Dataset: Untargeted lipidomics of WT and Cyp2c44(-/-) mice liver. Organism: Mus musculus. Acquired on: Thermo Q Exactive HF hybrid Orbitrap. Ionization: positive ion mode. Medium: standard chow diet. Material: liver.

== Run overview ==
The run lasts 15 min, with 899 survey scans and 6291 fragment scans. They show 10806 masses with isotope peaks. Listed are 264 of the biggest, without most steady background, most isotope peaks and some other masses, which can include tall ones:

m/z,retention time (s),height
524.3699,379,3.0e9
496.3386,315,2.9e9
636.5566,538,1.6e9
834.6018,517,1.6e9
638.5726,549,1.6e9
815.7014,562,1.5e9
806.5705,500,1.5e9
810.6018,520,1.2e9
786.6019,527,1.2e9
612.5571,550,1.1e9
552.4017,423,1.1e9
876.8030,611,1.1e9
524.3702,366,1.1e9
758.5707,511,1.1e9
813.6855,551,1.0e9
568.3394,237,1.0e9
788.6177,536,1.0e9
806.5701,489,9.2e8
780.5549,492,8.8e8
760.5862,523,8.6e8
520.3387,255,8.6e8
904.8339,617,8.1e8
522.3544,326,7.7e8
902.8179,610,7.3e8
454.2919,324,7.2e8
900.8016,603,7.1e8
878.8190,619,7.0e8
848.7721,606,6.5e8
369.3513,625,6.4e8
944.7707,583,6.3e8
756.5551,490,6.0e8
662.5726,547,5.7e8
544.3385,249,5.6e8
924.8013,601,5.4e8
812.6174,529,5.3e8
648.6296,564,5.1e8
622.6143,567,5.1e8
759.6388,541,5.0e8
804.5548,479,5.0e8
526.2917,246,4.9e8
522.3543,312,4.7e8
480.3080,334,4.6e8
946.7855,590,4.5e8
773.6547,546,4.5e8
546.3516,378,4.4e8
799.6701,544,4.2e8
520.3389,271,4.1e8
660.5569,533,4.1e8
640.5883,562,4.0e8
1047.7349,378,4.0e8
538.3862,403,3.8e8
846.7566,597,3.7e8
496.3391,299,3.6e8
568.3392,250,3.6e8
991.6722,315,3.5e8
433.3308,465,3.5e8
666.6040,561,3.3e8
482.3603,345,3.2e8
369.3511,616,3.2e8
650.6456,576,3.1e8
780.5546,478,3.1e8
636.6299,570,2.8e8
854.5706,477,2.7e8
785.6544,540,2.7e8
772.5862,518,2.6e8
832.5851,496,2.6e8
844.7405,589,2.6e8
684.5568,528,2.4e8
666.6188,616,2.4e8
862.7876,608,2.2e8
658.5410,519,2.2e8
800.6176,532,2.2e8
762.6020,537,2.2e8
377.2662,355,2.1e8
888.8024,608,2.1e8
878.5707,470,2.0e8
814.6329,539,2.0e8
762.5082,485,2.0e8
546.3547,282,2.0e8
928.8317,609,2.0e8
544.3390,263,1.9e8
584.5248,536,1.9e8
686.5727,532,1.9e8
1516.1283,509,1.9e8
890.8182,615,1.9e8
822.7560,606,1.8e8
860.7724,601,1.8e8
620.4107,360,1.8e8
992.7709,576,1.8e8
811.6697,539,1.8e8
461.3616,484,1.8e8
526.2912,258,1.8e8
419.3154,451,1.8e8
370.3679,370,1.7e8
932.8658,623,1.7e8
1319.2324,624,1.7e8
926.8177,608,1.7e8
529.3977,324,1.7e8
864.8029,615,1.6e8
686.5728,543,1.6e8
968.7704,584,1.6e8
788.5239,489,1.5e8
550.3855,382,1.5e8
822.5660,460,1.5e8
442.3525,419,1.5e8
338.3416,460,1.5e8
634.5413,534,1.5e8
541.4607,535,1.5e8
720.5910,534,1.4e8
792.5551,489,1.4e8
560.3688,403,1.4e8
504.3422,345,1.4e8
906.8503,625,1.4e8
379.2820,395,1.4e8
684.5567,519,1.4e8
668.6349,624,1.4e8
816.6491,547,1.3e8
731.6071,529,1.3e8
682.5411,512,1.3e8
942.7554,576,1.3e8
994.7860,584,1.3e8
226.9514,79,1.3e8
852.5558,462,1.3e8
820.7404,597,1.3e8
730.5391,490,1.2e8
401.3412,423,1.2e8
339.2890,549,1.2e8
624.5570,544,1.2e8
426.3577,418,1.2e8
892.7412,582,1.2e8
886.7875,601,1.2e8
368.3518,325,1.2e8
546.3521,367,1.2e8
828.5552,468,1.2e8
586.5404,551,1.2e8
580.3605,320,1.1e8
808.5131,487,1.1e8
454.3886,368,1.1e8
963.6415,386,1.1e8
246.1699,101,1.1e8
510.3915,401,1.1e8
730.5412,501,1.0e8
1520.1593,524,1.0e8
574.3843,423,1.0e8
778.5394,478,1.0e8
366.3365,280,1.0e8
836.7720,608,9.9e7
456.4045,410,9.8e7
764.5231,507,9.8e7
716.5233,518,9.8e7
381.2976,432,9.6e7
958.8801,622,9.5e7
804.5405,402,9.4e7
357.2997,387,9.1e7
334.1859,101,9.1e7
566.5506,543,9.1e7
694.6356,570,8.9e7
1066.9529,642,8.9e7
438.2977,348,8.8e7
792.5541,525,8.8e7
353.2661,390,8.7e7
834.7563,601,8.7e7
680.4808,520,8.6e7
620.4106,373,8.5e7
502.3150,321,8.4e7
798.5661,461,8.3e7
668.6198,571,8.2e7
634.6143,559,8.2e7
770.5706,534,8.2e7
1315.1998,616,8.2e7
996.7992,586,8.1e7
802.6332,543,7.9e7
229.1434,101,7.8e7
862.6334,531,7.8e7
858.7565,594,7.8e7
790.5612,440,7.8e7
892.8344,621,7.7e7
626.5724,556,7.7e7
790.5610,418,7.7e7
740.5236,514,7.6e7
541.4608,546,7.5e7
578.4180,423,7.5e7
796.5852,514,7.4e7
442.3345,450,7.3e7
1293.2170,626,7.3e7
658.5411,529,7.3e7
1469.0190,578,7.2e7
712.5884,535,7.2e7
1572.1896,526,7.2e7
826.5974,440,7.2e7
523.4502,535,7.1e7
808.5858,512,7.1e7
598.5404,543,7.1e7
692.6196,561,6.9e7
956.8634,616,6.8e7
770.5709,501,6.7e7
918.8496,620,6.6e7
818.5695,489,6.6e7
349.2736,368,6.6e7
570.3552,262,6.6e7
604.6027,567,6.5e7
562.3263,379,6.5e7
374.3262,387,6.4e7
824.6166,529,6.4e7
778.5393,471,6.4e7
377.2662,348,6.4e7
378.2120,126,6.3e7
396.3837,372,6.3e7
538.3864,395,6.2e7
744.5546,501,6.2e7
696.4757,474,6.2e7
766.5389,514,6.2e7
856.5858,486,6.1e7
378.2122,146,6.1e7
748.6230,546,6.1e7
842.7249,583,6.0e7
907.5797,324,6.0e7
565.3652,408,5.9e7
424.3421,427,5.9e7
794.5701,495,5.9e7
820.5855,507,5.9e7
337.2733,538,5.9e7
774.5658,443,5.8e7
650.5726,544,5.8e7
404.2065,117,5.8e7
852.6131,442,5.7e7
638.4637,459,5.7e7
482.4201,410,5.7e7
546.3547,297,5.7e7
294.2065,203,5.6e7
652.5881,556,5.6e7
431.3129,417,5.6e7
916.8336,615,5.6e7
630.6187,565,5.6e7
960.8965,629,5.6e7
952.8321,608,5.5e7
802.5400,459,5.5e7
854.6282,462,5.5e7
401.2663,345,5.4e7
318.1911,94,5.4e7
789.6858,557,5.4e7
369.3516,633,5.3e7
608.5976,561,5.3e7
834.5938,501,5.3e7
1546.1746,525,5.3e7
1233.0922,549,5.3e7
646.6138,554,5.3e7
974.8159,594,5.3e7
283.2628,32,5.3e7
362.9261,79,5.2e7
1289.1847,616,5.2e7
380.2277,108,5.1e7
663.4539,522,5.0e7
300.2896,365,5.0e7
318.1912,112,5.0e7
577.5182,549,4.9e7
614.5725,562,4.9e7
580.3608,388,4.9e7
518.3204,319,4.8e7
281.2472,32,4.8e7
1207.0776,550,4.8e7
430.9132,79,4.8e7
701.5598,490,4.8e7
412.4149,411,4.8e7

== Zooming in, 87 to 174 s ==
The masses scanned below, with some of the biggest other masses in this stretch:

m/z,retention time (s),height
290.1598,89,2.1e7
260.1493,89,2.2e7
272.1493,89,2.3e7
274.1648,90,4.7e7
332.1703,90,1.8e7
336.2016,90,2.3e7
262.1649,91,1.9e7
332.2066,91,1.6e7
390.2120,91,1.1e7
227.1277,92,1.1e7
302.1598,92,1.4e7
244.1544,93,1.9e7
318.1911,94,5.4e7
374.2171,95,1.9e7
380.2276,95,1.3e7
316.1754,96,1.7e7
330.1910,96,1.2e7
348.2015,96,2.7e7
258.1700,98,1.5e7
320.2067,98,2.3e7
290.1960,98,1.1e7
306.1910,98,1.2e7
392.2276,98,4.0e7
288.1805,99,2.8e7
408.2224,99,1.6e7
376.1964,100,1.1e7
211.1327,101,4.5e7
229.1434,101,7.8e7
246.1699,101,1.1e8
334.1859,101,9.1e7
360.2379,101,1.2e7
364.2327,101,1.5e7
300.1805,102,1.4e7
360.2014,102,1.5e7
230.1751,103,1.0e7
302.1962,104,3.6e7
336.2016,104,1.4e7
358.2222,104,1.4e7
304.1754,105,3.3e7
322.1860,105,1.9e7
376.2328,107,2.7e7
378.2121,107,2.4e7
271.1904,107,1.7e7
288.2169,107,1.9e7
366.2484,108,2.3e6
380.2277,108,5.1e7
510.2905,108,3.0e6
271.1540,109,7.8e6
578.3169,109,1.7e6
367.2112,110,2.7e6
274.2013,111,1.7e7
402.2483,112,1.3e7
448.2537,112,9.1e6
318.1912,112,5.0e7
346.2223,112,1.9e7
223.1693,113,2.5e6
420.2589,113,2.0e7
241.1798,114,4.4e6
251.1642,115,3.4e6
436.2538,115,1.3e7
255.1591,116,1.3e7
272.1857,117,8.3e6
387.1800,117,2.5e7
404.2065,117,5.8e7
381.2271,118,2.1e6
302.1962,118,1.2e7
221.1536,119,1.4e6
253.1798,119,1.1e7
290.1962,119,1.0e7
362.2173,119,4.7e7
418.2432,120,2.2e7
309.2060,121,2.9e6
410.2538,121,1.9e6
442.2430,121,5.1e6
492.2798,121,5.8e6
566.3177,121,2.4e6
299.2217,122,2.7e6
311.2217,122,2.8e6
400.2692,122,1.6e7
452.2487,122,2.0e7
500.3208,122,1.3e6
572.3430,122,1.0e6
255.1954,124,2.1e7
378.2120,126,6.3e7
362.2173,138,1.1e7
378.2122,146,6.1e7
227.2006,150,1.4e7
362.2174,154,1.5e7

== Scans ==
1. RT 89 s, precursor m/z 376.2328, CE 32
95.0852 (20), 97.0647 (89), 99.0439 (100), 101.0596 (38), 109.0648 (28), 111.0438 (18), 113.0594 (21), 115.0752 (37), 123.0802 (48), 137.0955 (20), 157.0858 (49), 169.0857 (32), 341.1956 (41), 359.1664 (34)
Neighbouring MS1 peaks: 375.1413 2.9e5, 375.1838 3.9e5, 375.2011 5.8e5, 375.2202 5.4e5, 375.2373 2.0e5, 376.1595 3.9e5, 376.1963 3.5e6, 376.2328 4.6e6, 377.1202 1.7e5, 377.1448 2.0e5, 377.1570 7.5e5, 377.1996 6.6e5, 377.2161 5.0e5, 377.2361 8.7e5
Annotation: Ion C18H34NO7+, likely [M+NH4]+ of C18H30O7; structure open.
Peak formulas, by exact mass:
  m/z 341.1956 C18H29O6+ (H2O + NH3 lost)
  m/z 169.0857 C9H13O3+
  m/z 157.0858 C8H13O3+
  m/z 137.0955 C9H13O+
  m/z 115.0752 C6H11O2+
  m/z 113.0594 C6H9O2+
  m/z 111.0438 C6H7O2+
  m/z 109.0648 C7H9O+
  m/z 101.0596 C5H9O2+
  m/z 99.0439 C5H7O2+
  m/z 97.0647 C6H9O+
  m/z 95.0852 C7H11+

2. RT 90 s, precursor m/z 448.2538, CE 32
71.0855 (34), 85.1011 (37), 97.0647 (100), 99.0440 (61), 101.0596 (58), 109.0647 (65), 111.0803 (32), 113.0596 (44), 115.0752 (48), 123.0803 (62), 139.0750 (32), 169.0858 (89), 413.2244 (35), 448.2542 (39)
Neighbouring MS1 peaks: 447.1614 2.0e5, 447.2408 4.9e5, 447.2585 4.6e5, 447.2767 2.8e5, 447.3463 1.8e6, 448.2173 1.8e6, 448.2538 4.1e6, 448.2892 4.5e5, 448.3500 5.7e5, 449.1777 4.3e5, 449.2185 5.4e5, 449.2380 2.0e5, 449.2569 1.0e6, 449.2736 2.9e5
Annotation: Ion formula probably C21H38NO9+. This ion alone may not settle the call.
Peak formulas, by exact mass:
  m/z 448.2542 C21H38NO9+ precursor
  m/z 169.0858 C9H13O3+
  m/z 139.0750 C8H11O2+
  m/z 115.0752 C6H11O2+
  m/z 113.0596 C6H9O2+
  m/z 111.0803 C7H11O+
  m/z 109.0647 C7H9O+
  m/z 101.0596 C5H9O2+
  m/z 99.0440 C5H7O2+
  m/z 97.0647 C6H9O+
  m/z 85.1011 C6H13+
  m/z 71.0855 C5H11+

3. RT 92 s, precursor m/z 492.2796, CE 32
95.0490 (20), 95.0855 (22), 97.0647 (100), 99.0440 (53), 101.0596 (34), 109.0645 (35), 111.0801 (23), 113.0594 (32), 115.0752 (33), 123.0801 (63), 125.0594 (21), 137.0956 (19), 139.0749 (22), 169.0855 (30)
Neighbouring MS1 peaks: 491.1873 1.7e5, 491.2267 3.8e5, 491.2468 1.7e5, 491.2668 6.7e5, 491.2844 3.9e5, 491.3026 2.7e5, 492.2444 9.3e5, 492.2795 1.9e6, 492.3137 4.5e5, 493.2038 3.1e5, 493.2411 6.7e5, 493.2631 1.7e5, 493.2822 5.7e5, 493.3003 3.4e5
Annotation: Small ions: 95.0855 C7H11+. Candidate ion formulas, none certain: C23H42NO10+, score 0.42; C27H42NO5S+, score 0.23. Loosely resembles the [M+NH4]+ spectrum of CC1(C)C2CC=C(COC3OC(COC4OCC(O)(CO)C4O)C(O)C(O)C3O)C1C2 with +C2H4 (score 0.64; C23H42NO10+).

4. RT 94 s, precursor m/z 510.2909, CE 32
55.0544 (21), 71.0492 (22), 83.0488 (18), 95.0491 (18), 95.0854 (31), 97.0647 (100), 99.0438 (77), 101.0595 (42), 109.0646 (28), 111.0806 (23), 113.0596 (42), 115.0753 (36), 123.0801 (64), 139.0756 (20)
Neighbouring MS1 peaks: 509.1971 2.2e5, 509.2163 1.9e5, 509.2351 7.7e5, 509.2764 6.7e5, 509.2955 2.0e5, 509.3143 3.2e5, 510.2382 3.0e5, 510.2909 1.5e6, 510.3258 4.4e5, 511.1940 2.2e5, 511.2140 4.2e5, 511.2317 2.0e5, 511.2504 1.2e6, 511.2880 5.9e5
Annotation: Small ions: 111.0806 C7H11O+, 95.0854 C7H11+, 55.0544 C4H7+. Candidate ion formulas, none certain: C23H44NO11+, score 0.25; C27H44NO6S+, score 0.09.

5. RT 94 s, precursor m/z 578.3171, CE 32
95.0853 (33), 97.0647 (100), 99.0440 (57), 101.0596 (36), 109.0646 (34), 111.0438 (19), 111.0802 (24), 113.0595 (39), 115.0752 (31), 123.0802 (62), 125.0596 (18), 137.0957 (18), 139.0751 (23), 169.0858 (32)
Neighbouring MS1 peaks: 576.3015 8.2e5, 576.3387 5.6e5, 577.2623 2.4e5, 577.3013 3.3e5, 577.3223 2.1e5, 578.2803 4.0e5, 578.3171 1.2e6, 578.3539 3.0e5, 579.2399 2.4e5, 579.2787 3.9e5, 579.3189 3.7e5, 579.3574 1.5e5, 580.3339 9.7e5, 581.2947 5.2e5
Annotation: Ion formula probably C28H44N5O8+. The call may need more than this one scan.
Peak formulas, by exact mass:
  m/z 169.0858 C9H13O3+
  m/z 139.0751 C8H11O2+
  m/z 137.0957 C9H13O+
  m/z 125.0596 C7H9O2+
  m/z 115.0752 C6H11O2+
  m/z 113.0595 C6H9O2+
  m/z 111.0802 C7H11O+
  m/z 111.0438 C6H7O2+
  m/z 109.0646 C7H9O+
  m/z 101.0596 C5H9O2+
  m/z 99.0440 C5H7O2+
  m/z 97.0647 C6H9O+
  m/z 95.0853 C7H11+

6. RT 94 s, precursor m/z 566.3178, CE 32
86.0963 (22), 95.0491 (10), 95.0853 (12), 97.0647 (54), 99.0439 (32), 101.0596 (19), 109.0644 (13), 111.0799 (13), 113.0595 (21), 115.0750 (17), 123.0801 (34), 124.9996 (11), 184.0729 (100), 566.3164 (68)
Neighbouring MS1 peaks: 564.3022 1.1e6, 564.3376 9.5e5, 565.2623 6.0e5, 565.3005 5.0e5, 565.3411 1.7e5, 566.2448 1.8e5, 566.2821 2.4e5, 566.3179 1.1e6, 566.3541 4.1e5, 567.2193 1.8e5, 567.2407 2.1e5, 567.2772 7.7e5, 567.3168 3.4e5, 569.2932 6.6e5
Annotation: Small ions: 95.0853 C7H11+, 86.0963 C5H12N+.

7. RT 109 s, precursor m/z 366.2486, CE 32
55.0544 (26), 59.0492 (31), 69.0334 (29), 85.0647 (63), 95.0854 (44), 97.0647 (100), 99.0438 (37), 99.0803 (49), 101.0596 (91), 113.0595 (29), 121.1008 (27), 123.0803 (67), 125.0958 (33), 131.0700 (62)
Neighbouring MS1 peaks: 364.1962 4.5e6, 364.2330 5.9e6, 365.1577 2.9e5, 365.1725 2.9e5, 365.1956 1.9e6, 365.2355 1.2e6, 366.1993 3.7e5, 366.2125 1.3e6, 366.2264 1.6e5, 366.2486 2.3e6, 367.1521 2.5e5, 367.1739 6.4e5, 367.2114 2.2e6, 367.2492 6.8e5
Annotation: Ion C17H36NO7+, likely [M+NH4]+ of C17H32O7; structure open.
Peak formulas, by exact mass:
  m/z 131.0700 C6H11O3+
  m/z 125.0958 C8H13O+
  m/z 113.0595 C6H9O2+
  m/z 101.0596 C5H9O2+
  m/z 99.0803 C6H11O+
  m/z 99.0438 C5H7O2+
  m/z 97.0647 C6H9O+
  m/z 95.0854 C7H11+
  m/z 85.0647 C5H9O+
  m/z 69.0334 C4H5O+
  m/z 59.0492 C3H7O+
  m/z 55.0544 C4H7+

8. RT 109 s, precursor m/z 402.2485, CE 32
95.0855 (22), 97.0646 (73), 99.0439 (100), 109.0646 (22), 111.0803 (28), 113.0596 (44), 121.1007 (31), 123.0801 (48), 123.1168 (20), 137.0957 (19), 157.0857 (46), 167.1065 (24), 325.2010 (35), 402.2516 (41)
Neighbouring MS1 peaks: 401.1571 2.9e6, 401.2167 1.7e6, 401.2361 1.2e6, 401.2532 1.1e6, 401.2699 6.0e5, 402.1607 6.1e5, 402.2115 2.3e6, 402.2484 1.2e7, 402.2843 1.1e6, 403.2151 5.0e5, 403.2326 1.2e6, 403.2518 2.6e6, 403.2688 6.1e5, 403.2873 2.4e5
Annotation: Ion formula probably C20H36NO7+.
Peak formulas, by exact mass:
  m/z 402.2516 C20H36NO7+ precursor
  m/z 325.2010 C18H29O5+ (C2H7NO2 lost)
  m/z 167.1065 C10H15O2+
  m/z 157.0857 C8H13O3+
  m/z 137.0957 C9H13O+
  m/z 113.0596 C6H9O2+
  m/z 111.0803 C7H11O+
  m/z 109.0646 C7H9O+
  m/z 99.0439 C5H7O2+
  m/z 97.0646 C6H9O+
  m/z 95.0855 C7H11+

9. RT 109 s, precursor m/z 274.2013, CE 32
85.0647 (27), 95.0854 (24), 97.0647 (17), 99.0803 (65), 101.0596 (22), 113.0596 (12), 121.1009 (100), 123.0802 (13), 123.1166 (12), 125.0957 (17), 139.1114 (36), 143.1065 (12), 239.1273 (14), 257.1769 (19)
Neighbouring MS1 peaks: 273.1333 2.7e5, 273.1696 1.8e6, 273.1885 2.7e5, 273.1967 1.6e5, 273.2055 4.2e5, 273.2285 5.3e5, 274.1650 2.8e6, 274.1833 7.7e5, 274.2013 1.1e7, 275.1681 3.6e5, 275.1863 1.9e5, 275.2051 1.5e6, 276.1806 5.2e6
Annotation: Composition C14H28NO4+; not identified further.
Peak formulas, by exact mass:
  m/z 143.1065 C8H15O2+ (C6H13NO2 lost)
  m/z 139.1114 C9H15O+ (C5H13NO3 lost)
  m/z 125.0957 C8H13O+ (C6H15NO3 lost)
  m/z 113.0596 C6H9O2+ (C8H19NO2 lost)
  m/z 101.0596 C5H9O2+ (C9H19NO2 lost)
  m/z 99.0803 C6H11O+ (C8H17NO3 lost)
  m/z 97.0647 C6H9O+ (C8H19NO3 lost)
  m/z 95.0854 C7H11+ (C7H17NO4 lost)
  m/z 85.0647 C5H9O+ (C9H19NO3 lost)

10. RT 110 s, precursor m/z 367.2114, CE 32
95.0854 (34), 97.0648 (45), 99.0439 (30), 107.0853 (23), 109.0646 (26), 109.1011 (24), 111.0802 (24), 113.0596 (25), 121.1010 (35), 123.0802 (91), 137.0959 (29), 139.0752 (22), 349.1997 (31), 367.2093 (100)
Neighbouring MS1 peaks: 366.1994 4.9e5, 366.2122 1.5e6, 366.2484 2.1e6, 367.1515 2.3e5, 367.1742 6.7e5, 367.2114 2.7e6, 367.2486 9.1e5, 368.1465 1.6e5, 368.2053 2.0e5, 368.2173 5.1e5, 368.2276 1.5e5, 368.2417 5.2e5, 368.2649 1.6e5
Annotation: Ion formula probably C20H31O6+.
Peak formulas, by exact mass:
  m/z 367.2093 C20H31O6+ precursor
  m/z 349.1997 C20H29O5+ (H2O lost)
  m/z 139.0752 C8H11O2+
  m/z 137.0959 C9H13O+
  m/z 113.0596 C6H9O2+
  m/z 111.0802 C7H11O+
  m/z 109.1011 C8H13+
  m/z 109.0646 C7H9O+
  m/z 107.0853 C8H11+
  m/z 99.0439 C5H7O2+
  m/z 97.0648 C6H9O+
  m/z 95.0854 C7H11+

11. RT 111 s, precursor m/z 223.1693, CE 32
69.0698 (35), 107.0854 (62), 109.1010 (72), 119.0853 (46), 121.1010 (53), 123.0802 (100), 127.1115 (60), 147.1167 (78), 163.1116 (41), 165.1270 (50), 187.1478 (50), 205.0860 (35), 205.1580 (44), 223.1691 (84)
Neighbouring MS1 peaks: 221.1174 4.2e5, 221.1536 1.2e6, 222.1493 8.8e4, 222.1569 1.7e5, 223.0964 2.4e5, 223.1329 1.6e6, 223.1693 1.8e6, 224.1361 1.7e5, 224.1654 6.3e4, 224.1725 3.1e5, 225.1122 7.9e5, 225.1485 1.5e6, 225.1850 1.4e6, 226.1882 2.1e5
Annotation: Composition C14H23O2+; not identified further.
Peak formulas, by exact mass:
  m/z 223.1691 C14H23O2+ precursor
  m/z 205.1580 C14H21O+ (H2O lost)
  m/z 187.1478 C14H19+ (2 H2O lost)
  m/z 165.1270 C11H17O+ (C3H6O lost)
  m/z 163.1116 C11H15O+ (C3H8O lost)
  m/z 147.1167 C11H15+ (C3H8O2 lost)
  m/z 127.1115 C8H15O+ (C6H8O lost)
  m/z 119.0853 C9H11+ (C5H12O2 lost)
  m/z 109.1010 C8H13+ (C6H10O2 lost)
  m/z 107.0854 C8H11+ (C6H12O2 lost)
  m/z 69.0698 C5H9+ (C9H14O2 lost)

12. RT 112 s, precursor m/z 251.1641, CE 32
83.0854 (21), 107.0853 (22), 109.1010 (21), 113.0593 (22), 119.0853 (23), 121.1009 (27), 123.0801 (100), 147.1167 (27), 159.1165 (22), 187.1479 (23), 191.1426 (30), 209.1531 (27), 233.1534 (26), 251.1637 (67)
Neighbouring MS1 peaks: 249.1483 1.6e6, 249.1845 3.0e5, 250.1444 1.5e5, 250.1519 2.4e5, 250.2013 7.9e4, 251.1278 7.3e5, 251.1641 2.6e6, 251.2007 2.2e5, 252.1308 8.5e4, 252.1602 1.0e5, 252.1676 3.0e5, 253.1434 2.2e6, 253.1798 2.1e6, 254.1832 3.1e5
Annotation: Ion C15H23O3+, likely [M+H]+ of C15H22O3; structure open.
Peak formulas, by exact mass:
  m/z 251.1637 C15H23O3+ precursor
  m/z 233.1534 C15H21O2+ (H2O lost)
  m/z 209.1531 C13H21O2+ (C2H2O lost)
  m/z 191.1426 C13H19O+ (C2H4O2 lost)
  m/z 187.1479 C14H19+ (CH2O2 + H2O lost)
  m/z 159.1165 C12H15+ (C3H8O3 lost)
  m/z 147.1167 C11H15+ (C4H8O3 lost)
  m/z 119.0853 C9H11+ (C6H12O3 lost)
  m/z 113.0593 C6H9O2+ (C9H14O lost)
  m/z 109.1010 C8H13+ (C7H10O3 lost)
  m/z 107.0853 C8H11+ (C7H12O3 lost)
  m/z 83.0854 C6H11+ (C9H12O3 lost)

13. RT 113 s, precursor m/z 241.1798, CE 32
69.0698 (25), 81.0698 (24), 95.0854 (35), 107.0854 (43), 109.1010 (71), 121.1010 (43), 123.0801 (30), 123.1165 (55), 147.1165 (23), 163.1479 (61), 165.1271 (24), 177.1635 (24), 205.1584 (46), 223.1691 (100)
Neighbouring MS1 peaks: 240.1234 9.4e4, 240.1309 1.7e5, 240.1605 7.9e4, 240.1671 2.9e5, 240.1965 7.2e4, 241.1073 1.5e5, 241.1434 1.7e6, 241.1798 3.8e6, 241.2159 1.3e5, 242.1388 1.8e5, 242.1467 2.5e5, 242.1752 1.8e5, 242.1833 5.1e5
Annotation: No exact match. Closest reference: 7-methylidene-10-oxo-4-propan-2-ylundec-5-enoic acid, C=C(C=CC(CCC(=O)O)C(C)C)CCC(C)=O ([M+H]+ 253.1798), shifted by -12.0000 (-C). That gives C14H24O3 ([M+H]+). The formula is firmer than the structure.
Peak formulas, by exact mass:
  m/z 223.1691 C14H23O2+ (H2O lost)
  m/z 205.1584 C14H21O+ (2 H2O lost)
  m/z 177.1635 C13H21+ (CH2O2 + H2O lost)
  m/z 165.1271 C11H17O+ (C3H8O2 lost)
  m/z 163.1479 C12H19+ (C2H6O3 lost)
  m/z 147.1165 C11H15+
  m/z 109.1010 C8H13+ (C6H12O3 lost)
  m/z 107.0854 C8H11+ (C6H14O3 lost)
  m/z 95.0854 C7H11+ (C7H14O3 lost)
  m/z 81.0698 C6H9+ (C8H16O3 lost)
  m/z 69.0698 C5H9+ (C9H16O3 lost)

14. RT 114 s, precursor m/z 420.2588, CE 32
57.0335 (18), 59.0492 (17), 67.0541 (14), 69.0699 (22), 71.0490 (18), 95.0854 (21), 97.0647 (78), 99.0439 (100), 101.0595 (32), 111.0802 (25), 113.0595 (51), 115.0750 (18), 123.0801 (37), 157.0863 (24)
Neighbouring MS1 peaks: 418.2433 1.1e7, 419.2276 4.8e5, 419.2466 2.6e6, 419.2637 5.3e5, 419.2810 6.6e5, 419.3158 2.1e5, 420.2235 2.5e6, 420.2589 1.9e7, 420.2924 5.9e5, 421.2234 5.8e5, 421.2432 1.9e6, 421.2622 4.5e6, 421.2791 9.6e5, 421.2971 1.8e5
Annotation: Ion C20H38NO8+, likely [M+NH4]+ of C20H34O8; structure open.
Peak formulas, by exact mass:
  m/z 157.0863 C8H13O3+
  m/z 115.0750 C6H11O2+
  m/z 113.0595 C6H9O2+
  m/z 111.0802 C7H11O+
  m/z 101.0595 C5H9O2+
  m/z 99.0439 C5H7O2+
  m/z 97.0647 C6H9O+
  m/z 95.0854 C7H11+
  m/z 71.0490 C4H7O+
  m/z 69.0699 C5H9+
  m/z 67.0541 C5H7+
  m/z 59.0492 C3H7O+
  m/z 57.0335 C3H5O+

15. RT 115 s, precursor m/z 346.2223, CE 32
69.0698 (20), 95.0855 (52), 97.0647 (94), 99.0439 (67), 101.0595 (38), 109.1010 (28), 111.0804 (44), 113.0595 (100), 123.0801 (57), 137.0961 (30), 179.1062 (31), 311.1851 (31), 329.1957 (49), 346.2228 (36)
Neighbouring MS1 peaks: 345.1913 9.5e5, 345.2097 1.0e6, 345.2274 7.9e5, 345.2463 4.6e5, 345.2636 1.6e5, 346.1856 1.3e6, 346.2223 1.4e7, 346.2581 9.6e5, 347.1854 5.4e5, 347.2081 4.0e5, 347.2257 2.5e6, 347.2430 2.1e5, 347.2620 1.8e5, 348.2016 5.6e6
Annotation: Composition C17H32NO6+; not identified further.
Peak formulas, by exact mass:
  m/z 346.2228 C17H32NO6+ precursor
  m/z 329.1957 C17H29O6+ (NH3 lost)
  m/z 311.1851 C17H27O5+ (H2O + NH3 lost)
  m/z 179.1062 C11H15O2+
  m/z 137.0961 C9H13O+
  m/z 113.0595 C6H9O2+
  m/z 111.0804 C7H11O+
  m/z 109.1010 C8H13+
  m/z 101.0595 C5H9O2+
  m/z 99.0439 C5H7O2+
  m/z 97.0647 C6H9O+
  m/z 95.0855 C7H11+
  m/z 69.0698 C5H9+

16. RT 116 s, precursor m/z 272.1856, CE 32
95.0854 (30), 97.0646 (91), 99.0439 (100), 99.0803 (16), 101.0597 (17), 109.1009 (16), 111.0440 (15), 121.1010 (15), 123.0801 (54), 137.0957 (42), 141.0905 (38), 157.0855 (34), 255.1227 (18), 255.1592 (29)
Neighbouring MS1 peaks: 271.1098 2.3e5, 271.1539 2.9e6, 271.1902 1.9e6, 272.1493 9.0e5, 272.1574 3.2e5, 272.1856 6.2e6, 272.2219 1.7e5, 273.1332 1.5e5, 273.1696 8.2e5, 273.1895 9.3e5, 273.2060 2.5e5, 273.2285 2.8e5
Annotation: Composition C14H26NO4+; not identified further.
Peak formulas, by exact mass:
  m/z 255.1592 C14H23O4+ (NH3 lost)
  m/z 157.0855 C8H13O3+ (C6H13NO lost)
  m/z 141.0905 C8H13O2+ (C6H13NO2 lost)
  m/z 137.0957 C9H13O+ (C5H13NO3 lost)
  m/z 111.0440 C6H7O2+ (C8H19NO2 lost)
  m/z 109.1009 C8H13+ (C6H13NO4 lost)
  m/z 101.0597 C5H9O2+ (C9H17NO2 lost)
  m/z 99.0803 C6H11O+ (C8H15NO3 lost)
  m/z 99.0439 C5H7O2+ (C9H19NO2 lost)
  m/z 97.0646 C6H9O+ (C8H17NO3 lost)
  m/z 95.0854 C7H11+ (C7H15NO4 lost)

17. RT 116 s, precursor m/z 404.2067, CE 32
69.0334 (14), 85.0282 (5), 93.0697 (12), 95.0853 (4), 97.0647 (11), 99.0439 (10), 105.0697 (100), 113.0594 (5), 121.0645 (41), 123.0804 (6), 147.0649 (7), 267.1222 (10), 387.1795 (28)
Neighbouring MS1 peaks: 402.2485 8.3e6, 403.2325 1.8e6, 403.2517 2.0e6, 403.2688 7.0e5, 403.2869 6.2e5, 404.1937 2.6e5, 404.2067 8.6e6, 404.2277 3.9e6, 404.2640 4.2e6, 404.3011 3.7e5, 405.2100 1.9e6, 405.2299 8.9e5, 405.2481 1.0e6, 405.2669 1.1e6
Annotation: Ion C22H30NO6+, likely [M+NH4]+ of C22H26O6; structure open.
Peak formulas, by exact mass:
  m/z 387.1795 C22H27O6+ (NH3 lost)
  m/z 267.1222 C14H19O5+ (C8H11NO lost)
  m/z 147.0649 C6H11O4+
  m/z 121.0645 C8H9O+
  m/z 113.0594 C6H9O2+
  m/z 105.0697 C8H9+
  m/z 99.0439 C5H7O2+
  m/z 97.0647 C6H9O+
  m/z 95.0853 C7H11+
  m/z 93.0697 C7H9+
  m/z 85.0282 C4H5O2+
  m/z 69.0334 C4H5O+
Structure candidates for C22H26O6 [M+NH4]+, most likely first:
  Cc1ccc(C2OC3COC(c4ccc(C)cc4)OC3C(C(O)CO)O2)cc1 (0.47)
  Cc1cccc(C2OC3COC(c4cccc(C)c4)OC3C(C(O)CO)O2)c1 (0.06)
  Cc1ccccc1C1OC2COC(c3ccccc3C)OC2C(C(O)CO)O1 (0.05)
  Cc1ccc(C2OCC(C3OC(c4ccc(C)cc4)OC3C(O)CO)O2)cc1 (0.04)
  not listed (0.38)

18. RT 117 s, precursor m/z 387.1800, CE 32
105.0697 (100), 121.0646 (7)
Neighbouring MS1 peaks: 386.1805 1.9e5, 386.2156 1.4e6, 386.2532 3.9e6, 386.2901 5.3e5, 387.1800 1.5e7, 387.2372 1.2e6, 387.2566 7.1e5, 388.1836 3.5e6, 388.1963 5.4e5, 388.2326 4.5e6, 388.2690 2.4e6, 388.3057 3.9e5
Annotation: Appears at about the same time as scan 17, and the two masses fit one molecule, C22H26O6, as [M+NH4]+ there and [M+H]+ here. [M+H]+ of C22H26O6; best candidate, uncertain: Cc1ccc(C2OC3COC(c4ccc(C)cc4)OC3C(C(O)CO)O2)cc1.
Peak formulas, by exact mass:
  m/z 121.0646 C8H9O+
  m/z 105.0697 C8H9+
Structure candidates for C22H26O6 [M+H]+, most likely first:
  Cc1ccc(C2OC3COC(c4ccc(C)cc4)OC3C(C(O)CO)O2)cc1 (0.51)
  Cc1ccc(C2OCC(C3OC(c4ccc(C)cc4)OC3C(O)CO)O2)cc1 (0.05)
  Cc1ccc(C2OCC(C(O)C(O)C3COC(c4ccc(C)cc4)O3)O2)cc1 (0.04)
  not listed (0.40)

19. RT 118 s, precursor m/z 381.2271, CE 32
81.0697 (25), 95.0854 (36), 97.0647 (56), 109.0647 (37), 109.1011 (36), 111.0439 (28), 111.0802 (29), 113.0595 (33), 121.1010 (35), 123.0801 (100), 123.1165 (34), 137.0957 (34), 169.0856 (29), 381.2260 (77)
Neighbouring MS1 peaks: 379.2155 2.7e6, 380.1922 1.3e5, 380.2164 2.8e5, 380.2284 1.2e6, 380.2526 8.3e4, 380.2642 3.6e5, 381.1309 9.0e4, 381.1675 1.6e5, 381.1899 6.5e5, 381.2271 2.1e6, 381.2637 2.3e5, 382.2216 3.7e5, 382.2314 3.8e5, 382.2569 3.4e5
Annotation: Composition C21H33O6+; not identified further.
Peak formulas, by exact mass:
  m/z 381.2260 C21H33O6+ precursor
  m/z 169.0856 C9H13O3+
  m/z 137.0957 C9H13O+
  m/z 113.0595 C6H9O2+
  m/z 111.0802 C7H11O+
  m/z 111.0439 C6H7O2+
  m/z 109.1011 C8H13+
  m/z 109.0647 C7H9O+
  m/z 97.0647 C6H9O+
  m/z 95.0854 C7H11+
  m/z 81.0697 C6H9+

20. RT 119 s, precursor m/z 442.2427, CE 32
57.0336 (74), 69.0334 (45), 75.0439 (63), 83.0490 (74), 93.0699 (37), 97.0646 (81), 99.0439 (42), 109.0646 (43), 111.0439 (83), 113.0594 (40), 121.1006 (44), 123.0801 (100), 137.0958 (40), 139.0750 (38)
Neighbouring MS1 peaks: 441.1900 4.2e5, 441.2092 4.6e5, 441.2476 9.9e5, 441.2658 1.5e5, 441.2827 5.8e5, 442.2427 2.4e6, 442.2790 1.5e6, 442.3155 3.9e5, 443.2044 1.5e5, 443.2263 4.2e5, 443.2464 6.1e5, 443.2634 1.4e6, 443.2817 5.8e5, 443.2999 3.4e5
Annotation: Ion formula probably C20H37NNaO8+. This ion alone may not settle the call.
Peak formulas, by exact mass:
  m/z 139.0750 C8H11O2+
  m/z 137.0958 C9H13O+
  m/z 113.0594 C6H9O2+
  m/z 111.0439 C6H7O2+
  m/z 109.0646 C7H9O+
  m/z 99.0439 C5H7O2+
  m/z 97.0646 C6H9O+
  m/z 93.0699 C7H9+
  m/z 83.0490 C5H7O+
  m/z 75.0439 C3H7O2+
  m/z 69.0334 C4H5O+
  m/z 57.0336 C3H5O+

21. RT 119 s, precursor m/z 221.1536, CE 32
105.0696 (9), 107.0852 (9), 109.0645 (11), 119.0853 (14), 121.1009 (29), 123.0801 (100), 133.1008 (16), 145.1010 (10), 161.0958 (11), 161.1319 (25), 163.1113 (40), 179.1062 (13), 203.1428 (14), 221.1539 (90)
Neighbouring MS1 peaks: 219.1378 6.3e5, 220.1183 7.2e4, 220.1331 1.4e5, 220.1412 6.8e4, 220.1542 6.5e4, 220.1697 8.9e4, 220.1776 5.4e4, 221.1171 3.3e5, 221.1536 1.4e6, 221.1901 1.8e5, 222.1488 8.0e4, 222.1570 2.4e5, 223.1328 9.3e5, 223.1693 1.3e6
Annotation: Composition C14H21O2+; not identified further.
Peak formulas, by exact mass:
  m/z 221.1539 C14H21O2+ precursor
  m/z 203.1428 C14H19O+ (H2O lost)
  m/z 179.1062 C11H15O2+ (C3H6 lost)
  m/z 163.1113 C11H15O+ (C3H6O lost)
  m/z 161.1319 C12H17+ (C2H4O2 lost)
  m/z 161.0958 C11H13O+ (C3H8O lost)
  m/z 145.1010 C11H13+ (C3H8O2 lost)
  m/z 133.1008 C10H13+ (C4H8O2 lost)
  m/z 119.0853 C9H11+ (C5H10O2 lost)
  m/z 109.0645 C7H9O+ (C7H12O lost)
  m/z 107.0852 C8H11+ (C6H10O2 lost)
  m/z 105.0696 C8H9+ (C6H12O2 lost)

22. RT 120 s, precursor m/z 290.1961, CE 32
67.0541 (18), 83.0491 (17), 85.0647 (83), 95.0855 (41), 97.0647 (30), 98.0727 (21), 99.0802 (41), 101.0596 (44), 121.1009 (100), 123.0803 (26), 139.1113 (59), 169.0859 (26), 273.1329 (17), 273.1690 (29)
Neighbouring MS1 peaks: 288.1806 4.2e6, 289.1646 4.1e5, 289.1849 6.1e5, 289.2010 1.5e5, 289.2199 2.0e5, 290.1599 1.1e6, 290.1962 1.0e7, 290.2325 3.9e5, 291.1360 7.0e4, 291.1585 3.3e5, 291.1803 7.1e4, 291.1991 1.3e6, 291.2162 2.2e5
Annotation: Composition C14H28NO5+; not identified further.
Peak formulas, by exact mass:
  m/z 273.1690 C14H25O5+ (NH3 lost)
  m/z 139.1113 C9H15O+ (C5H13NO4 lost)
  m/z 101.0596 C5H9O2+ (C9H19NO3 lost)
  m/z 99.0802 C6H11O+ (C8H17NO4 lost)
  m/z 97.0647 C6H9O+ (C8H19NO4 lost)
  m/z 95.0855 C7H11+ (C7H17NO5 lost)
  m/z 85.0647 C5H9O+
  m/z 83.0491 C5H7O+
  m/z 67.0541 C5H7+

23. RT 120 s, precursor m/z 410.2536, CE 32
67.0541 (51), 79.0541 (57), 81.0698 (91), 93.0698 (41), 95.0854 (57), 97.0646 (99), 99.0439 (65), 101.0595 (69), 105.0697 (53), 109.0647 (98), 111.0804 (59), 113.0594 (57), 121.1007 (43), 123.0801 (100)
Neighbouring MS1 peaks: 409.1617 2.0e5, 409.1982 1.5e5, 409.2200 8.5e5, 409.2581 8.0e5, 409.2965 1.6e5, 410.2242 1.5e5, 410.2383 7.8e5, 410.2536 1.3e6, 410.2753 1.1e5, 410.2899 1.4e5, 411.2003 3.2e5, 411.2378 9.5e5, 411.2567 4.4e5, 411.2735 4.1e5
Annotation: Ion formula probably C22H36NO6+. This ion alone may not settle the call.
Peak formulas, by exact mass:
  m/z 113.0594 C6H9O2+
  m/z 111.0804 C7H11O+
  m/z 109.0647 C7H9O+
  m/z 105.0697 C8H9+
  m/z 101.0595 C5H9O2+
  m/z 99.0439 C5H7O2+
  m/z 97.0646 C6H9O+
  m/z 95.0854 C7H11+
  m/z 93.0698 C7H9+
  m/z 81.0698 C6H9+
  m/z 79.0541 C6H7+
  m/z 67.0541 C5H7+

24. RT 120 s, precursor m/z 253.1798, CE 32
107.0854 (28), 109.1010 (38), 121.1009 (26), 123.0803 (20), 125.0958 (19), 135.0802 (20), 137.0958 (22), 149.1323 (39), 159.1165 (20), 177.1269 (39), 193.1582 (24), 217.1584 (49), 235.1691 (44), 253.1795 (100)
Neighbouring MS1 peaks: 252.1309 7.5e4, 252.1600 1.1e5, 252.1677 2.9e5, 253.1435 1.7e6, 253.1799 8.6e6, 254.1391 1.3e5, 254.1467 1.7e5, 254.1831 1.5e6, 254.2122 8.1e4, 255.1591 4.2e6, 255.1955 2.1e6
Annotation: Ion C15H25O3+, likely [M+H]+ of C15H24O3; structure open.
Peak formulas, by exact mass:
  m/z 253.1795 C15H25O3+ precursor
  m/z 235.1691 C15H23O2+ (H2O lost)
  m/z 217.1584 C15H21O+ (2 H2O lost)
  m/z 193.1582 C13H21O+ (C2H4O2 lost)
  m/z 177.1269 C12H17O+ (C3H8O2 lost)
  m/z 159.1165 C12H15+
  m/z 149.1323 C11H17+ (C4H8O3 lost)
  m/z 137.0958 C9H13O+ (C6H12O2 lost)
  m/z 135.0802 C9H11O+ (C6H14O2 lost)
  m/z 125.0958 C8H13O+ (C7H12O2 lost)
  m/z 109.1010 C8H13+ (C7H12O3 lost)
  m/z 107.0854 C8H11+ (C7H14O3 lost)

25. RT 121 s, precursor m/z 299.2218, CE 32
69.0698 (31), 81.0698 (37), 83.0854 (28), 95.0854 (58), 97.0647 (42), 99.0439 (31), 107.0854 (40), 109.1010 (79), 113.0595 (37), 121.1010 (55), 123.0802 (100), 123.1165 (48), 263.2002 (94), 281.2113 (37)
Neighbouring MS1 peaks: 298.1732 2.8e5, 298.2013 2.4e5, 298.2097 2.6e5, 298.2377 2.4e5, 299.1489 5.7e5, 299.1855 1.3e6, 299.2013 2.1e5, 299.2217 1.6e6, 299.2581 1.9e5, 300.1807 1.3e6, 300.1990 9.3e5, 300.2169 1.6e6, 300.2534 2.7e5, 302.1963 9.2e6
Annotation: Ion C17H31O4+, likely [M+H]+ of C17H30O4; structure open. The spectrum may be mixed.
Peak formulas, by exact mass:
  m/z 281.2113 C17H29O3+ (H2O lost)
  m/z 263.2002 C17H27O2+ (2 H2O lost)
  m/z 113.0595 C6H9O2+ (C11H22O2 lost)
  m/z 109.1010 C8H13+ (C9H18O4 lost)
  m/z 107.0854 C8H11+ (C9H20O4 lost)
  m/z 99.0439 C5H7O2+
  m/z 97.0647 C6H9O+
  m/z 95.0854 C7H11+
  m/z 83.0854 C6H11+
  m/z 81.0698 C6H9+
  m/z 69.0698 C5H9+

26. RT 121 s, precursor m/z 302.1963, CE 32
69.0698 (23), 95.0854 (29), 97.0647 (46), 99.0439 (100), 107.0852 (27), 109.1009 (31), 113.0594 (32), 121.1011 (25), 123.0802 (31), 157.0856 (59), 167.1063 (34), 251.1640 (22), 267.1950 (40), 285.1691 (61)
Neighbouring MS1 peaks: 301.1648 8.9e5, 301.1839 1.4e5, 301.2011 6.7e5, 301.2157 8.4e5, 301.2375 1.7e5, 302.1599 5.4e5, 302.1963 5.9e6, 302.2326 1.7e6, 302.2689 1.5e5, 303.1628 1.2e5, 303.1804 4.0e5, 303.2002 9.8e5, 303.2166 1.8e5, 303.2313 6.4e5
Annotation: Ion C15H28NO5+, likely [M+NH4]+ of C15H24O5; structure open.
Peak formulas, by exact mass:
  m/z 285.1691 C15H25O5+ (NH3 lost)
  m/z 167.1063 C10H15O2+ (C5H13NO3 lost)
  m/z 157.0856 C8H13O3+ (C7H15NO2 lost)
  m/z 113.0594 C6H9O2+ (C9H19NO3 lost)
  m/z 109.1009 C8H13+ (C7H15NO5 lost)
  m/z 107.0852 C8H11+ (C7H17NO5 lost)
  m/z 99.0439 C5H7O2+
  m/z 97.0647 C6H9O+
  m/z 95.0854 C7H11+
  m/z 69.0698 C5H9+

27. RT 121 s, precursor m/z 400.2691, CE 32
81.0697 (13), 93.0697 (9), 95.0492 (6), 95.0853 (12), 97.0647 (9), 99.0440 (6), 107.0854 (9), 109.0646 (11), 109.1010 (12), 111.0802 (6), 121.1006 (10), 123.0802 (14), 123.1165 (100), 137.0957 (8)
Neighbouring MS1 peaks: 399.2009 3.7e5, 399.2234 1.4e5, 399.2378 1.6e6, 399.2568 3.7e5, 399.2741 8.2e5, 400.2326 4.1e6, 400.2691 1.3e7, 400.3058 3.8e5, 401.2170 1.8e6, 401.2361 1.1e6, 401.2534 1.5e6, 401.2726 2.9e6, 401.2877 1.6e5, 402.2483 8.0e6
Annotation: Ion C21H38NO6+, likely [M+NH4]+ of C21H34O6; structure open.
Peak formulas, by exact mass:
  m/z 137.0957 C9H13O+
  m/z 111.0802 C7H11O+
  m/z 109.1010 C8H13+
  m/z 109.0646 C7H9O+
  m/z 107.0854 C8H11+
  m/z 99.0440 C5H7O2+
  m/z 97.0647 C6H9O+
  m/z 95.0853 C7H11+
  m/z 95.0492 C6H7O+
  m/z 93.0697 C7H9+
  m/z 81.0697 C6H9+

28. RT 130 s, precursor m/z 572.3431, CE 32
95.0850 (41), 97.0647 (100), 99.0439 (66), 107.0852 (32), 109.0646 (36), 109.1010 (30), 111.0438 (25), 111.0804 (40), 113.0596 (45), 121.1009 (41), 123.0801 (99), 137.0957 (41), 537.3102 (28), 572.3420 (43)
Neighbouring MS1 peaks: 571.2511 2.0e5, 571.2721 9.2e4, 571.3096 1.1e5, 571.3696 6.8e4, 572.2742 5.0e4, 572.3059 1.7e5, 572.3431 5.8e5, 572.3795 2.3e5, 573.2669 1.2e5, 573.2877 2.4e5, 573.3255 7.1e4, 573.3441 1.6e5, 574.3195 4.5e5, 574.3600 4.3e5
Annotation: Ion formula probably C29H50NO10+.
Peak formulas, by exact mass:
  m/z 572.3420 C29H50NO10+ precursor
  m/z 137.0957 C9H13O+
  m/z 113.0596 C6H9O2+
  m/z 111.0804 C7H11O+
  m/z 111.0438 C6H7O2+
  m/z 109.1010 C8H13+
  m/z 109.0646 C7H9O+
  m/z 107.0852 C8H11+
  m/z 99.0439 C5H7O2+
  m/z 97.0647 C6H9O+
  m/z 95.0850 C7H11+

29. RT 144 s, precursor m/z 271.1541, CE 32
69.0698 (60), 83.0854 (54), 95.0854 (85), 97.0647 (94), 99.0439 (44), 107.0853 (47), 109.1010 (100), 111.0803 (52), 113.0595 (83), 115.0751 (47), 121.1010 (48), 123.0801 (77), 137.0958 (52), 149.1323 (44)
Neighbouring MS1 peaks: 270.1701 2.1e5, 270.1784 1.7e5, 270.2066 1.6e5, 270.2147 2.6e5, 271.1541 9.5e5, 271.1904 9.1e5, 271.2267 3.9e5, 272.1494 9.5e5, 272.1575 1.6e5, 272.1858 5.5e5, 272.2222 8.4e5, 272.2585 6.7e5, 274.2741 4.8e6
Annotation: Ion C14H23O5+, likely [M+H]+ of C14H22O5; structure open. The spectrum may be mixed.
Peak formulas, by exact mass:
  m/z 149.1323 C11H17+ (C3H6O5 lost)
  m/z 137.0958 C9H13O+ (C5H10O4 lost)
  m/z 115.0751 C6H11O2+ (C8H12O3 lost)
  m/z 113.0595 C6H9O2+ (C8H14O3 lost)
  m/z 111.0803 C7H11O+ (C7H12O4 lost)
  m/z 109.1010 C8H13+ (C6H10O5 lost)
  m/z 107.0853 C8H11+ (C6H12O5 lost)
  m/z 99.0439 C5H7O2+ (C9H16O3 lost)
  m/z 97.0647 C6H9O+ (C8H14O4 lost)
  m/z 95.0854 C7H11+ (C7H12O5 lost)
  m/z 83.0854 C6H11+ (C8H12O5 lost)
  m/z 69.0698 C5H9+

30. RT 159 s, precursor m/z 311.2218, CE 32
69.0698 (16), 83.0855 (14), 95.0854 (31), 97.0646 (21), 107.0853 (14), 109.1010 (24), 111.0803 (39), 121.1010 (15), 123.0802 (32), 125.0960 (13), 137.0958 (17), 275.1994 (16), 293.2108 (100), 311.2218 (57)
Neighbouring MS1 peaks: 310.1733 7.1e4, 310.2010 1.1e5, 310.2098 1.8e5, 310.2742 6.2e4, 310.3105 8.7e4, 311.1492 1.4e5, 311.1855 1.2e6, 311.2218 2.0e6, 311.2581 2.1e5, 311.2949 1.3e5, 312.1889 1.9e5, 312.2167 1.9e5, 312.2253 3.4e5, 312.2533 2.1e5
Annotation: Composition C18H31O4+; not identified further.
Peak formulas, by exact mass:
  m/z 311.2218 C18H31O4+ precursor
  m/z 293.2108 C18H29O3+ (H2O lost)
  m/z 275.1994 C18H27O2+ (2 H2O lost)
  m/z 137.0958 C9H13O+ (C9H18O3 lost)
  m/z 125.0960 C8H13O+ (C10H18O3 lost)
  m/z 111.0803 C7H11O+
  m/z 109.1010 C8H13+
  m/z 107.0853 C8H11+
  m/z 97.0646 C6H9O+
  m/z 95.0854 C7H11+
  m/z 83.0855 C6H11+
  m/z 69.0698 C5H9+

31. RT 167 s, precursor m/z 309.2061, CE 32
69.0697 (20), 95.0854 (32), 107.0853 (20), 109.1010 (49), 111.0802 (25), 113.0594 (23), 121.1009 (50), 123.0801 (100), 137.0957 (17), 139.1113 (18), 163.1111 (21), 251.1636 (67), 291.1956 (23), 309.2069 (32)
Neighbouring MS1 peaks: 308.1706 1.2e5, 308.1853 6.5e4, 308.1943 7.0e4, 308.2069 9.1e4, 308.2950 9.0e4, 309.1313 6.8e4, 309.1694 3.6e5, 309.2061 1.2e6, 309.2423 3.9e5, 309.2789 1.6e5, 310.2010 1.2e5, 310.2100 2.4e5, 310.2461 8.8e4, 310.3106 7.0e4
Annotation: Composition C18H29O4+; not identified further.
Peak formulas, by exact mass:
  m/z 309.2069 C18H29O4+ precursor
  m/z 291.1956 C18H27O3+ (H2O lost)
  m/z 251.1636 C15H23O3+ (C3H6O lost)
  m/z 163.1111 C11H15O+ (C7H14O3 lost)
  m/z 139.1113 C9H15O+ (C9H14O3 lost)
  m/z 137.0957 C9H13O+ (C9H16O3 lost)
  m/z 113.0594 C6H9O2+ (C12H20O2 lost)
  m/z 111.0802 C7H11O+ (C11H18O3 lost)
  m/z 109.1010 C8H13+
  m/z 107.0853 C8H11+
  m/z 95.0854 C7H11+
  m/z 69.0697 C5H9+

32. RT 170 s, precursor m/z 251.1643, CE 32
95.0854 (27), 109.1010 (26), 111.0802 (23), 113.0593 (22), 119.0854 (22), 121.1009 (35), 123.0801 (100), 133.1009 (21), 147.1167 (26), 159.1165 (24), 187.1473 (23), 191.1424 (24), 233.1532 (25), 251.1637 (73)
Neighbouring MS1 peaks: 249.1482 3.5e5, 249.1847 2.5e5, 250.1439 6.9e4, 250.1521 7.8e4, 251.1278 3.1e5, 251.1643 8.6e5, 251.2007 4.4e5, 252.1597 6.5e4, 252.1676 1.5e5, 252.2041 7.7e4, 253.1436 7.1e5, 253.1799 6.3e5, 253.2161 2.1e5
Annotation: Composition C15H23O3+; not identified further.
Peak formulas, by exact mass:
  m/z 251.1637 C15H23O3+ precursor
  m/z 233.1532 C15H21O2+ (H2O lost)
  m/z 191.1424 C13H19O+ (C2H4O2 lost)
  m/z 187.1473 C14H19+ (CH2O2 + H2O lost)
  m/z 159.1165 C12H15+ (C3H8O3 lost)
  m/z 147.1167 C11H15+ (C4H8O3 lost)
  m/z 133.1009 C10H13+ (C5H10O3 lost)
  m/z 119.0854 C9H11+ (C6H12O3 lost)
  m/z 113.0593 C6H9O2+ (C9H14O lost)
  m/z 111.0802 C7H11O+ (C8H12O2 lost)
  m/z 109.1010 C8H13+ (C7H10O3 lost)
  m/z 95.0854 C7H11+ (C8H12O3 lost)

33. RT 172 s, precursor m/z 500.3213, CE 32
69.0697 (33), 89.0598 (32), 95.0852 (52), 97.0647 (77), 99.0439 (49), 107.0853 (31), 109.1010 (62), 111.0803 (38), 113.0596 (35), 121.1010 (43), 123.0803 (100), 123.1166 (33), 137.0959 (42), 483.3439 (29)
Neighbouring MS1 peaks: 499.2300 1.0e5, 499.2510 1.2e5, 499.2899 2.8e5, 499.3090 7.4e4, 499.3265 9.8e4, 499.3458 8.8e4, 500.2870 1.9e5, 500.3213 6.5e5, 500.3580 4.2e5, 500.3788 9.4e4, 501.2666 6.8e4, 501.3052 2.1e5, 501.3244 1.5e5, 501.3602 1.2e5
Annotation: Candidate ion formulas, none certain: C26H46NO8+, score 0.54. Under C26H46NO8+: fragments: 137.0959 C9H13O+, 113.0596 C6H9O2+, 111.0803 C7H11O+, 109.1010 C8H13+, 107.0853 C8H11+, 99.0439 C5H7O2+, 97.0647 C6H9O+, 95.0852 C7H11+, 89.0598 C4H9O2+, 69.0697 C5H9+. The spectrum may be mixed.

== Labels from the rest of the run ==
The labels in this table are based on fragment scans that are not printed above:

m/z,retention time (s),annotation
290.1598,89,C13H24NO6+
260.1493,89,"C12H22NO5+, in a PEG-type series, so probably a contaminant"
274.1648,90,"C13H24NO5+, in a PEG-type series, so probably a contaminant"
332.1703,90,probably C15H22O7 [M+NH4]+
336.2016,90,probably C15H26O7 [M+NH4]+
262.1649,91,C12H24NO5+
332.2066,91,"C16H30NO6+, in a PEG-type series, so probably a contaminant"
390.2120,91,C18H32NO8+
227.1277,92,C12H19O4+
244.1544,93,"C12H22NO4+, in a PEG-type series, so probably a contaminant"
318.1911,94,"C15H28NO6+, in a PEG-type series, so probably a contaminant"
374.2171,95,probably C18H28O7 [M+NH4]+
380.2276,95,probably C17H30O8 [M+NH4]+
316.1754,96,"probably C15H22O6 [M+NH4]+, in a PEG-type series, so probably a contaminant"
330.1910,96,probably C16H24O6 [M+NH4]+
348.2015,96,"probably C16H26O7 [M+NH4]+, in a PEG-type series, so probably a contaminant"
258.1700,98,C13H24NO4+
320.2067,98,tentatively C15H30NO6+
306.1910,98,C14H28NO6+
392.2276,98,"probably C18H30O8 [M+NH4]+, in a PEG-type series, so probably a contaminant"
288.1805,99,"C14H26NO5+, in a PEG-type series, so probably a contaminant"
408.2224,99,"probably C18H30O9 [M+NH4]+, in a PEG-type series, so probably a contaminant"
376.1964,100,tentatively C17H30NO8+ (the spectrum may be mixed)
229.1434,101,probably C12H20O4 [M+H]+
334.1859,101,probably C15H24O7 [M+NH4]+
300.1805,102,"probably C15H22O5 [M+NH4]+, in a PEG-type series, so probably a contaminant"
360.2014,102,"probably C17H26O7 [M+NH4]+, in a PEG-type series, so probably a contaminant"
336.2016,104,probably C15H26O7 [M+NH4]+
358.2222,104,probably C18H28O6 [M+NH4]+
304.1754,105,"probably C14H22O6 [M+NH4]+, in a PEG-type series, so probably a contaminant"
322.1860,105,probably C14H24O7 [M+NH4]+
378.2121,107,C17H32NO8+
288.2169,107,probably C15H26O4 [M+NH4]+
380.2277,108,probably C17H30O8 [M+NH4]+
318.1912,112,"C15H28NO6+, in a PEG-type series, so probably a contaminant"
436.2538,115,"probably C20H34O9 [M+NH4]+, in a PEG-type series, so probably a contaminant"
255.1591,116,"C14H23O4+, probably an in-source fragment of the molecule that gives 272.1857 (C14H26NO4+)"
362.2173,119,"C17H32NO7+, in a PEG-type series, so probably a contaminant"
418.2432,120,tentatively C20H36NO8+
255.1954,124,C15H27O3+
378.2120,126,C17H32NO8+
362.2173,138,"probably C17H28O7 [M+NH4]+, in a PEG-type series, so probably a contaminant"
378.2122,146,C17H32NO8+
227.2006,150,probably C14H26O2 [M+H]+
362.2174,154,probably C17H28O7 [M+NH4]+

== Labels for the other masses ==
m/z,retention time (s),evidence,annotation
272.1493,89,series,"probably a PEG-type polymer or detergent, in a series with steps of C2H4O"
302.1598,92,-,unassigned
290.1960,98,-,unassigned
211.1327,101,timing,probably [M+H-H2O]+ of the molecule that gives 229.1434 (C12H20O4)
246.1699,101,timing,probably [M+NH4]+ of the molecule that gives 229.1434 (C12H20O4)
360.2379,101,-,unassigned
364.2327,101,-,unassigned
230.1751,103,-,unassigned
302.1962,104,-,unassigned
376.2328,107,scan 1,"probably C18H30O7 [M+NH4]+, in a PEG-type series, so probably a contaminant"
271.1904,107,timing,probably [M+H]+ of the molecule that gives 288.2169 (C15H26O4)
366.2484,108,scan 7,probably C17H32O7 [M+NH4]+
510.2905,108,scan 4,unassigned
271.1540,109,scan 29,probably C14H22O5 [M+H]+ (the spectrum may be mixed)
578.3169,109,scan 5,tentatively C28H44N5O8+
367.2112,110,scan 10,tentatively C20H31O6+
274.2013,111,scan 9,C14H28NO4+
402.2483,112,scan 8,tentatively C20H36NO7+
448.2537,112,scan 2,"tentatively C21H38NO9+, in a PEG-type series, so probably a contaminant"
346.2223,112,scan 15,C17H32NO6+
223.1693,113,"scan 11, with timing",probably [M+H-H2O]+ of the molecule that gives 241.1798 (C14H24O3)
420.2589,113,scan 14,"probably C20H34O8 [M+NH4]+, in a PEG-type series, so probably a contaminant"
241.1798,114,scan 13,probably C14H24O3 [M+H]+
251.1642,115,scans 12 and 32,probably C15H22O3 [M+H]+
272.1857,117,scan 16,C14H26NO4+
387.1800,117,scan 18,"tentatively Cc1ccc(C2OC3COC(c4ccc(C)cc4)OC3C(C(O)CO)O2)cc1, C22H26O6 [M+H]+"
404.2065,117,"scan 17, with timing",probably [M+NH4]+ of the molecule that gives 387.1800 (C22H26O6)
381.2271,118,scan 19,C21H33O6+
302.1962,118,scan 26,probably C15H24O5 [M+NH4]+
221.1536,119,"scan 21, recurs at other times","C14H21O2+ (perhaps background, or a peak's tail)"
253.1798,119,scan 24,probably C15H24O3 [M+H]+
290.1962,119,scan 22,C14H28NO5+
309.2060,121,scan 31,C18H29O4+
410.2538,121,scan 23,tentatively C22H36NO6+
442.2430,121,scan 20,tentatively C20H37NNaO8+
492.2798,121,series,"probably a PEG-type polymer or detergent, in a series with steps of C2H4O"
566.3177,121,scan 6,unassigned
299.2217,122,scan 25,probably C17H30O4 [M+H]+ (the spectrum may be mixed)
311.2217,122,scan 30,C18H31O4+
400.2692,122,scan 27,probably C21H34O6 [M+NH4]+
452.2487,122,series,"probably a PEG-type polymer or detergent, in a series with steps of C2H4O"
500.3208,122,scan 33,unassigned
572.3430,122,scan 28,tentatively C29H50NO10+

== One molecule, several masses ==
- At 101 s, 3 masses probably come from one molecule, C12H20O4: 229.1434 [M+H]+, 246.1699 [M+NH4]+ and 211.1327 [M+H-H2O]+.
- At 107 s, 2 masses probably come from one molecule, C15H26O4: 288.2169 [M+NH4]+ and 271.1904 [M+H]+.
- At 114 s, 2 masses probably come from one molecule, C14H24O3: 241.1798 [M+H]+ and 223.1693 [M+H-H2O]+.
- At 117 s, 2 masses probably come from one molecule, tentatively Cc1ccc(C2OC3COC(c4ccc(C)cc4)OC3C(C(O)CO)O2)cc1 (C22H26O6): 387.1800 [M+H]+ and 404.2065 [M+NH4]+.